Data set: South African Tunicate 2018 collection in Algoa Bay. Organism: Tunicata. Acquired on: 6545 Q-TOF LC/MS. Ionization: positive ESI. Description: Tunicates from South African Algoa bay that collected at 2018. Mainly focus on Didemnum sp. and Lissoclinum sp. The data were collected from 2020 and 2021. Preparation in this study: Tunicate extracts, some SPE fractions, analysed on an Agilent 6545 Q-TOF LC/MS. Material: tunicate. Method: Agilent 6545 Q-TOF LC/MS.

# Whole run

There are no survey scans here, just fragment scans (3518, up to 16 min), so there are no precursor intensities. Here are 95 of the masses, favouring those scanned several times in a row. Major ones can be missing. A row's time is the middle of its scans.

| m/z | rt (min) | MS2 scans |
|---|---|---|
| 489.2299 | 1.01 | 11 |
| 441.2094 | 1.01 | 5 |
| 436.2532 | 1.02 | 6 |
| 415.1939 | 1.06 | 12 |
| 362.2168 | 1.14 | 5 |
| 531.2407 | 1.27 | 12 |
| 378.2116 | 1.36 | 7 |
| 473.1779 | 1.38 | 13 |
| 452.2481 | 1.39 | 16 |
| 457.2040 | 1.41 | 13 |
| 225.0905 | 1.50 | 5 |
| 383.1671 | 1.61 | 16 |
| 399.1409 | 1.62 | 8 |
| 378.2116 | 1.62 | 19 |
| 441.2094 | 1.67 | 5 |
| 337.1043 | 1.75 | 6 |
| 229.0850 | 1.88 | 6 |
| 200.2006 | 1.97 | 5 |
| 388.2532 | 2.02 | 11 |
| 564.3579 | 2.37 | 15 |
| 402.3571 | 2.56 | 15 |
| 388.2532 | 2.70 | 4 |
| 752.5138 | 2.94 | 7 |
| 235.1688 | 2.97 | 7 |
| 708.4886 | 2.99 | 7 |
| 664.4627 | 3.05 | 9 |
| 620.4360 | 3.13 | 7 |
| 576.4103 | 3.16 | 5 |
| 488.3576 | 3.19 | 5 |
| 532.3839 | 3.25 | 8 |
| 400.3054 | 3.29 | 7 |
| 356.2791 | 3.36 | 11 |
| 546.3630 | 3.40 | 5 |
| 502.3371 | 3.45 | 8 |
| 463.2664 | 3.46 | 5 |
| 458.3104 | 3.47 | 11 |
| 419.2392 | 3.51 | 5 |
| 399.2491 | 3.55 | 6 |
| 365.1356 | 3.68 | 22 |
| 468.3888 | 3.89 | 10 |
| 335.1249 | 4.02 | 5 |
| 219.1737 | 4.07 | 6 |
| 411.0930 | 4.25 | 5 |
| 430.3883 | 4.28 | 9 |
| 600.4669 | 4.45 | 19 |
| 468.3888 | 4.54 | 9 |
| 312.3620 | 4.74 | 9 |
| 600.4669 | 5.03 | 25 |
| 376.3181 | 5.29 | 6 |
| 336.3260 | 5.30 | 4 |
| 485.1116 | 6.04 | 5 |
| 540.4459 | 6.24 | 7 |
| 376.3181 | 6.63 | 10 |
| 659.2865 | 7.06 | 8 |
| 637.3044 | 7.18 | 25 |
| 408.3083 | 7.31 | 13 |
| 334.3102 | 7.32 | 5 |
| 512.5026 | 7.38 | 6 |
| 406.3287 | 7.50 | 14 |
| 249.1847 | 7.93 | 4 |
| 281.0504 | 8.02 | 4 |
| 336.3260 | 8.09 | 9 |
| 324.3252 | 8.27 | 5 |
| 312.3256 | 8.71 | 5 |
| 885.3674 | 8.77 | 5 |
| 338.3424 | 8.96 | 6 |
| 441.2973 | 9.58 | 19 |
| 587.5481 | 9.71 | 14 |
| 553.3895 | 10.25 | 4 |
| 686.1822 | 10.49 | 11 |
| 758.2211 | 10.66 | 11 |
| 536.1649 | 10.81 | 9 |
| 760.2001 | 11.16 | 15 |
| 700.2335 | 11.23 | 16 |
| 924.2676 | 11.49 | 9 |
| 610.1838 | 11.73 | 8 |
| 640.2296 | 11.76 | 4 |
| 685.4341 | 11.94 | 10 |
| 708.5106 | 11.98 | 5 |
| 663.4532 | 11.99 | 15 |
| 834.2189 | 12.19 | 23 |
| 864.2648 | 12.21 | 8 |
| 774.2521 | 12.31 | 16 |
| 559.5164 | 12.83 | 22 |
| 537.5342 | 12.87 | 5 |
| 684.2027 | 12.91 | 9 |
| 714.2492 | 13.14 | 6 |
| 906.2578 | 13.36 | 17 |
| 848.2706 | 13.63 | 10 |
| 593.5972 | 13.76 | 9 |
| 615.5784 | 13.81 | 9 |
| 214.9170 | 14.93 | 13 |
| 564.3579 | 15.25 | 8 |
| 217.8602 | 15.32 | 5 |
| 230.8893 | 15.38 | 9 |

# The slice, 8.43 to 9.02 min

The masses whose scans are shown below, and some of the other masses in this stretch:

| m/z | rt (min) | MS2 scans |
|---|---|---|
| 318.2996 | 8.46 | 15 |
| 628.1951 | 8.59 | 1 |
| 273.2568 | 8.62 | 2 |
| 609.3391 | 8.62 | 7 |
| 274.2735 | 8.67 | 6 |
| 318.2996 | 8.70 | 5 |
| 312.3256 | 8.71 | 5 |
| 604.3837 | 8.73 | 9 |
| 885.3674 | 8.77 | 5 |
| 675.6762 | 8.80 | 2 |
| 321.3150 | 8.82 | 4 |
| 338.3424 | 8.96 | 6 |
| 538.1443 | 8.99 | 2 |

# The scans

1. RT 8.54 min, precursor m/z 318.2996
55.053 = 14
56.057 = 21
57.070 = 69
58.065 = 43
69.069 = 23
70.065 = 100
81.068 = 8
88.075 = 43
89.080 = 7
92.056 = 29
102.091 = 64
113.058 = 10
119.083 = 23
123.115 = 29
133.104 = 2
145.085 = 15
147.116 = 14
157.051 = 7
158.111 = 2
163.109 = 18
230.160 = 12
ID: Likely formula C18H39NO3 ([M+H]+, ion C18H40NO3+). Estimated probability 0.80.
Peak formulas, by exact mass:
m/z 57.070 C4H9+
m/z 58.065 C3H8N+
m/z 69.069 C5H9+
m/z 70.065 C4H8N+
m/z 88.075 C4H10NO+
m/z 102.091 C5H12NO+
m/z 145.085 C7H13O3+
m/z 147.116 C11H15+

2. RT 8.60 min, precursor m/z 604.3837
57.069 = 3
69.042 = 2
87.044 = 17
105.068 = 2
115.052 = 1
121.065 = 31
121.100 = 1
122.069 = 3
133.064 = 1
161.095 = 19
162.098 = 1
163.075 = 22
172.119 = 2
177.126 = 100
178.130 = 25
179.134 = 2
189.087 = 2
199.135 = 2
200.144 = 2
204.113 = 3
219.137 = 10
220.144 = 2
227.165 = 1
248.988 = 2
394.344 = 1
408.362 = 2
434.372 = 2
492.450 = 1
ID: [M+NH4]+ of C34H50O8, probably Cc1cc(CCC(=O)OCCOCCOCCOC(=O)CCc2cc(C)c(O)c(C(C)(C)C)c2)cc(C(C)(C)C)c1O. Estimated probability 0.71.
Peak formulas, by exact mass:
m/z 87.044 C4H7O2+
m/z 121.065 C8H9O+
m/z 163.075 C10H11O2+
m/z 177.126 C12H17O+ from *Cc1cc(C)c(O)c(C(C)(C)C)c1
m/z 219.137 C14H19O2+ from *C(=O)CCc1cc(C)c(O)c(C(C)(C)C)c1
Structure candidates for C34H50O8 [M+NH4]+, most likely first:
Cc1cc(CCC(=O)OCCOCCOCCOC(=O)CCc2cc(C)c(O)c(C(C)(C)C)c2)cc(C(C)(C)C)c1O 0.71
Cc1cc(CCC(=O)OCCOCCOCCOC(=O)CCc2cc(C)c(O)c(C(C)(C)C)c2)cc(CC(C)C)c1O 0.03
other 0.26

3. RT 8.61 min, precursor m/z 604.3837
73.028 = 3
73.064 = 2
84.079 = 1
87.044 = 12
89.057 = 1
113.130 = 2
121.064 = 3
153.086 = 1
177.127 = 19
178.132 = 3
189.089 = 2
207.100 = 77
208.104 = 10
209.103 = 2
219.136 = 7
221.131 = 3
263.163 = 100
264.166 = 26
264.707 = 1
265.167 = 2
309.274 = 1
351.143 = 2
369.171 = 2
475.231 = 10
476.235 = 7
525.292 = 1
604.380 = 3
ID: [M+NH4]+ of C34H50O8, probably Cc1cc(CCC(=O)OCCOCCOCCOC(=O)CCc2cc(C)c(O)c(C(C)(C)C)c2)cc(C(C)(C)C)c1O. Estimated probability 0.74.
Peak formulas, by exact mass:
m/z 87.044 C4H7O2+
m/z 177.127 C12H17O+ from *Cc1cc(C)c(O)c(C(C)(C)C)c1
m/z 207.100 C12H15O3+
m/z 263.163 C16H23O3+ from *CCOC(=O)CCc1cc(C)c(O)c(C(C)(C)C)c1
m/z 475.231 C26H35O8+
m/z 604.380 C34H54NO8+ (precursor)
Structure candidates for C34H50O8 [M+NH4]+, most likely first:
Cc1cc(CCC(=O)OCCOCCOCCOC(=O)CCc2cc(C)c(O)c(C(C)(C)C)c2)cc(C(C)(C)C)c1O 0.74
Cc1cc(O)c(C(C)(C)C)cc1CCC(=O)OCCOCCOCCOC(=O)CCc1cc(C(C)(C)C)c(O)cc1C 0.05
other 0.21

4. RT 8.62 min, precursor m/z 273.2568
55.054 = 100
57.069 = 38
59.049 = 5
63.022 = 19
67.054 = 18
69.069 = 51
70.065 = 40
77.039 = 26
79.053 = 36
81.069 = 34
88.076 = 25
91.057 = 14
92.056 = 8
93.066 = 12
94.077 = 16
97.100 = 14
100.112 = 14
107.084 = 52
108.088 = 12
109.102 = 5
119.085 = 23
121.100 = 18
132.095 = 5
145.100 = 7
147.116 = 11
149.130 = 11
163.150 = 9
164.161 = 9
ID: Small ions: 147.116 C11H15+, 119.085 C9H11+, 97.100 C7H13+, 81.069 C6H9+, 79.053 C6H7+, 77.039 C6H5+, 70.065 C4H8N+, 69.069 C5H9+, 67.054 C5H7+, 63.022 C5H3+, 59.049 C3H7O+, 57.069 C4H9+, 55.054 C4H7+. Possible markers: 70.065 (proline immonium).

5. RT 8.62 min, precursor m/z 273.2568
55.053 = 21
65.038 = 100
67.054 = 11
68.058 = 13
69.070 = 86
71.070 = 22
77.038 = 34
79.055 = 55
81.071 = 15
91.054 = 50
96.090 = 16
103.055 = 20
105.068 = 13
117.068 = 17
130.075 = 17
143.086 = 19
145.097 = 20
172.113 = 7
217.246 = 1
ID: Composition C20H33+; not identified further. A better scan would help confirm this. Estimated probability 0.96.
Peak formulas, by exact mass:
m/z 65.038 C5H5+
m/z 67.054 C5H7+
m/z 69.070 C5H9+
m/z 77.038 C6H5+
m/z 79.055 C6H7+
m/z 81.071 C6H9+
m/z 91.054 C7H7+
m/z 103.055 C8H7+

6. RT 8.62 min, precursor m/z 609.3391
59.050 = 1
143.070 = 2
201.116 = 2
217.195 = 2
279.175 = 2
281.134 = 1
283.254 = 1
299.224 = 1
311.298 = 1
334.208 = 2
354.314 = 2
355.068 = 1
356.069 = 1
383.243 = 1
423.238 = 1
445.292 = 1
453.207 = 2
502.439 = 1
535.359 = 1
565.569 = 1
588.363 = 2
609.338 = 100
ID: Best ion formula, uncertain: C34H50NaO8+. A better scan would help confirm this.

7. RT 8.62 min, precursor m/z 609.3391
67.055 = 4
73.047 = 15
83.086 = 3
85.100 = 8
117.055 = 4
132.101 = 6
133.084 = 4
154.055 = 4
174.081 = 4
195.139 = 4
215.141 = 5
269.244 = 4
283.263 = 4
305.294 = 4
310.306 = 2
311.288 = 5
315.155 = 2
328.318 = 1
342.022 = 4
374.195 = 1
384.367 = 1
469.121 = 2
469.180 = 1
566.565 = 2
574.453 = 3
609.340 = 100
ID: Best ion formula, uncertain: C34H50NaO8+. A better scan would help confirm this.

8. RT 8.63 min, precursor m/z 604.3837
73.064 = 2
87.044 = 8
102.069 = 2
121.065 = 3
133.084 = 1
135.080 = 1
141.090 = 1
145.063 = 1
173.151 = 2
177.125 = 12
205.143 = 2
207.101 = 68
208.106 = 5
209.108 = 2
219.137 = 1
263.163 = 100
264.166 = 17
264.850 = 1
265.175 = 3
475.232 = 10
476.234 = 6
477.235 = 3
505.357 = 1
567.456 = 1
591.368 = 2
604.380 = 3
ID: [M+NH4]+ of C34H50O8, probably Cc1cc(CCC(=O)OCCOCCOCCOC(=O)CCc2cc(C)c(O)c(C(C)(C)C)c2)cc(C(C)(C)C)c1O. Estimated probability 0.73. Class: Benzene and substituted derivatives.
Peak formulas, by exact mass:
m/z 87.044 C4H7O2+
m/z 207.101 C12H15O3+
m/z 263.163 C16H23O3+ from *CCOC(=O)CCc1cc(C)c(O)c(C(C)(C)C)c1
m/z 475.232 C26H35O8+
m/z 604.380 C34H54NO8+ (precursor)
Structure candidates for C34H50O8 [M+NH4]+, most likely first:
Cc1cc(CCC(=O)OCCOCCOCCOC(=O)CCc2cc(C)c(O)c(C(C)(C)C)c2)cc(C(C)(C)C)c1O 0.73
Cc1cc(O)c(C(C)(C)C)cc1CCC(=O)OCCOCCOCCOC(=O)CCc1cc(C(C)(C)C)c(O)cc1C 0.05
other 0.22

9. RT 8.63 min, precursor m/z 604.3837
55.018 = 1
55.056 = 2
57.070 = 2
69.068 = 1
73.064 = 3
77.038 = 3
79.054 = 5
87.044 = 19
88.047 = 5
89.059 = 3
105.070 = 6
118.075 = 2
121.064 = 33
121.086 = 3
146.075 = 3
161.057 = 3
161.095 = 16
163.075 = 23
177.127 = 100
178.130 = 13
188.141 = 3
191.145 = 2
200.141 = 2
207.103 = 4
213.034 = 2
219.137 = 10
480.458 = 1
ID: [M+NH4]+ of C34H50O8, probably Cc1cc(CCC(=O)OCCOCCOCCOC(=O)CCc2cc(C)c(O)c(C(C)(C)C)c2)cc(C(C)(C)C)c1O. Estimated probability 0.71. Class: Benzene and substituted derivatives.
Peak formulas, by exact mass:
m/z 79.054 C6H7+
m/z 87.044 C4H7O2+
m/z 105.070 C8H9+
m/z 121.064 C8H9O+
m/z 163.075 C10H11O2+
m/z 177.127 C12H17O+ from *Cc1cc(C)c(O)c(C(C)(C)C)c1
m/z 219.137 C14H19O2+ from *C(=O)CCc1cc(C)c(O)c(C(C)(C)C)c1
Structure candidates for C34H50O8 [M+NH4]+, most likely first:
Cc1cc(CCC(=O)OCCOCCOCCOC(=O)CCc2cc(C)c(O)c(C(C)(C)C)c2)cc(C(C)(C)C)c1O 0.71
Cc1cc(CCC(=O)OCCOCCOCCOC(=O)CCc2cc(C)c(O)c(C(C)(C)C)c2)cc(CC(C)C)c1O 0.03
other 0.26

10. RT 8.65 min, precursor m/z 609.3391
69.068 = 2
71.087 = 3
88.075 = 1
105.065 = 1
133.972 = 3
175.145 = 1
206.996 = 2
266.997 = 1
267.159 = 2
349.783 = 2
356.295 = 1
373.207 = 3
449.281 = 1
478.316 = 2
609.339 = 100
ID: Best ion formula, uncertain: C34H50NaO8+. A better scan would help confirm this.

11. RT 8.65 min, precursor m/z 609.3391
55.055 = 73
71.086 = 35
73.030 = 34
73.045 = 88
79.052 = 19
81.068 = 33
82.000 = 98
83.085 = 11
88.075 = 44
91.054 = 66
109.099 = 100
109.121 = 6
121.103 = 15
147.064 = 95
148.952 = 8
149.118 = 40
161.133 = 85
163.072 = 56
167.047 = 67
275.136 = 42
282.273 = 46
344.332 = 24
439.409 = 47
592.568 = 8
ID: Best ion formula, uncertain: C34H50NaO8+. A better scan would help confirm this.

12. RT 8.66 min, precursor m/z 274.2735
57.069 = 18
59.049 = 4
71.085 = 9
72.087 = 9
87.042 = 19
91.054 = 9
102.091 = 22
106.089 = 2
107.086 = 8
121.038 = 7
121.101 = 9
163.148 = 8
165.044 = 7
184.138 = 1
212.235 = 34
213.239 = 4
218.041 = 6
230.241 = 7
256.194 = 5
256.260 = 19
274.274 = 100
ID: Likely formula C16H35NO2 ([M+H]+, ion C16H36NO2+).

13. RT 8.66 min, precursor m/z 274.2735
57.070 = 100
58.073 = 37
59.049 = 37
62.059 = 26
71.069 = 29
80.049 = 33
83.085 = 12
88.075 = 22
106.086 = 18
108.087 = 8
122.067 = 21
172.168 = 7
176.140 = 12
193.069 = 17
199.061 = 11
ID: Composition C16H36NO2+; not identified further. Estimated probability 0.95.
Peak formulas, by exact mass:
m/z 57.070 C4H9+
m/z 59.049 C3H7O+
m/z 83.085 C6H11+
m/z 88.075 C4H10NO+
m/z 106.086 C4H12NO2+

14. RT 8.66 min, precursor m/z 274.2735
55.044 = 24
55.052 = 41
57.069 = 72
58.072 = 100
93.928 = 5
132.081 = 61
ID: Best ion formula, uncertain: C16H36NO2+. Much of the strong signal is not assigned to this ion.

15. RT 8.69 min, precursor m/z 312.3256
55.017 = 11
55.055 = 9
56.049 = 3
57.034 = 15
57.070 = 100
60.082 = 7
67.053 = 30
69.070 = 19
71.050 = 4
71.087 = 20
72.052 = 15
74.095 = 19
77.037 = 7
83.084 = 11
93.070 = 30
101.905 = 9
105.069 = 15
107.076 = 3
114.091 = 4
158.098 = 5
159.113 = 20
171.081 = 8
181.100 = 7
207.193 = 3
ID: Best ion formula, uncertain: C20H42NO+. Estimated probability 0.71.
Peak formulas, by exact mass:
m/z 55.017 C3H3O+
m/z 55.055 C4H7+
m/z 57.070 C4H9+
m/z 60.082 C3H10N+
m/z 69.070 C5H9+
m/z 93.070 C7H9+

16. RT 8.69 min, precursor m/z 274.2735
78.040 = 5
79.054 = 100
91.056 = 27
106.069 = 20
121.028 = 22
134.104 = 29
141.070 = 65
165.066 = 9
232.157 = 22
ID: Best ion formula, uncertain: C16H36NO2+.

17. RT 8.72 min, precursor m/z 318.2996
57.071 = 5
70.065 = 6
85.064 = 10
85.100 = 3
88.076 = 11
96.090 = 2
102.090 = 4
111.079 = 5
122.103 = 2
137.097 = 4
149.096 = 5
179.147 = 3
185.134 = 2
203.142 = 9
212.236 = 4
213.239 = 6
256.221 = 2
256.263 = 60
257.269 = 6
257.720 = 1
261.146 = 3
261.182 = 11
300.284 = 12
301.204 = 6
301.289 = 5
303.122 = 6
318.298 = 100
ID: Best ion formula, uncertain: C18H40NO3+. Estimated probability 0.85.
Peak formulas, by exact mass:
m/z 57.071 C4H9+
m/z 70.065 C4H8N+
m/z 85.064 C5H9O+
m/z 85.100 C6H13+
m/z 88.076 C4H10NO+
m/z 137.097 C9H13O+
m/z 212.236 C14H30N+
m/z 256.263 C16H34NO+ (loss of C2H6O2)
m/z 318.298 C18H40NO3+ (precursor)

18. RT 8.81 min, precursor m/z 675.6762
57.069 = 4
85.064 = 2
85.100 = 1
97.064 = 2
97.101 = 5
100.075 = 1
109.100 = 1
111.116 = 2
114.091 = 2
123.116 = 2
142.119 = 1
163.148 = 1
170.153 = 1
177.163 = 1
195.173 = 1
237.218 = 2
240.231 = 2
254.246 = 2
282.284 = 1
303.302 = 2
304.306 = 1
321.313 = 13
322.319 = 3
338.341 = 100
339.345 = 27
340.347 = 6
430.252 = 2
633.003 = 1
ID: Composition C44H87N2O2+; not identified further. A better scan would help confirm this. Estimated probability 0.97.
Peak formulas, by exact mass:
m/z 57.069 C4H9+
m/z 97.101 C7H13+
m/z 338.341 C22H44NO+

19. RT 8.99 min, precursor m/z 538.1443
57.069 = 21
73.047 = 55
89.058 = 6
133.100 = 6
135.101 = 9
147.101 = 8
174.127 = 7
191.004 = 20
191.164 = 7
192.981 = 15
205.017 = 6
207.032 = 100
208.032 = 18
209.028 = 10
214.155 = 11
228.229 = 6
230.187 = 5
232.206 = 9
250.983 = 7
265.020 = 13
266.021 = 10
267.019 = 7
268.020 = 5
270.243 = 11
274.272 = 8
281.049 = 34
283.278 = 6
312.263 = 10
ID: Likely siloxane background ion. A better scan would help confirm this. Estimated probability 0.93.

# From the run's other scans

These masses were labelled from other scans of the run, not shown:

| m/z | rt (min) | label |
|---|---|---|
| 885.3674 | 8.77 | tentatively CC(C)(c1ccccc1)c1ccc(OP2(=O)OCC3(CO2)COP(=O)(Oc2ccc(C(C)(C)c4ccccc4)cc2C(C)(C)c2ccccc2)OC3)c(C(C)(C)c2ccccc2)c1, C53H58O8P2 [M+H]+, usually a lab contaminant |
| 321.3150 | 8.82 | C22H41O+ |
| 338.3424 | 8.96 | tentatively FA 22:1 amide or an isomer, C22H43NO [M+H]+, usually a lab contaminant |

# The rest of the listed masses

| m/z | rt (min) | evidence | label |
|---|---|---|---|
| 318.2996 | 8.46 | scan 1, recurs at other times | probably C18H39NO3 [M+H]+ (perhaps background, or a peak's tail) |
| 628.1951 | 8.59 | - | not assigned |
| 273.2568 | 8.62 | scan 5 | probably C20H33+ |
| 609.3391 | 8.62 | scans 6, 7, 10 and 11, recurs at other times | tentatively C34H50NaO8+ (perhaps background, or a peak's tail) |
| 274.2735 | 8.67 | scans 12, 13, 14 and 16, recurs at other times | probably C16H35NO2 [M+H]+ (perhaps background, or a peak's tail) |
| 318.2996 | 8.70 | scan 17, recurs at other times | tentatively C18H40NO3+ (perhaps background, or a peak's tail) |
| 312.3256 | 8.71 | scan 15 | tentatively C20H42NO+ |
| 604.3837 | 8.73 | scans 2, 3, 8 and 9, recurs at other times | likely Cc1cc(CCC(=O)OCCOCCOCCOC(=O)CCc2cc(C)c(O)c(C(C)(C)C)c2)cc(C(C)(C)C)c1O, C34H50O8 [M+NH4]+, usually a lab contaminant (perhaps background, or a peak's tail) |
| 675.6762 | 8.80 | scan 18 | probably C44H87N2O2+ |
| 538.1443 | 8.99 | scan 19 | probably a siloxane background ion |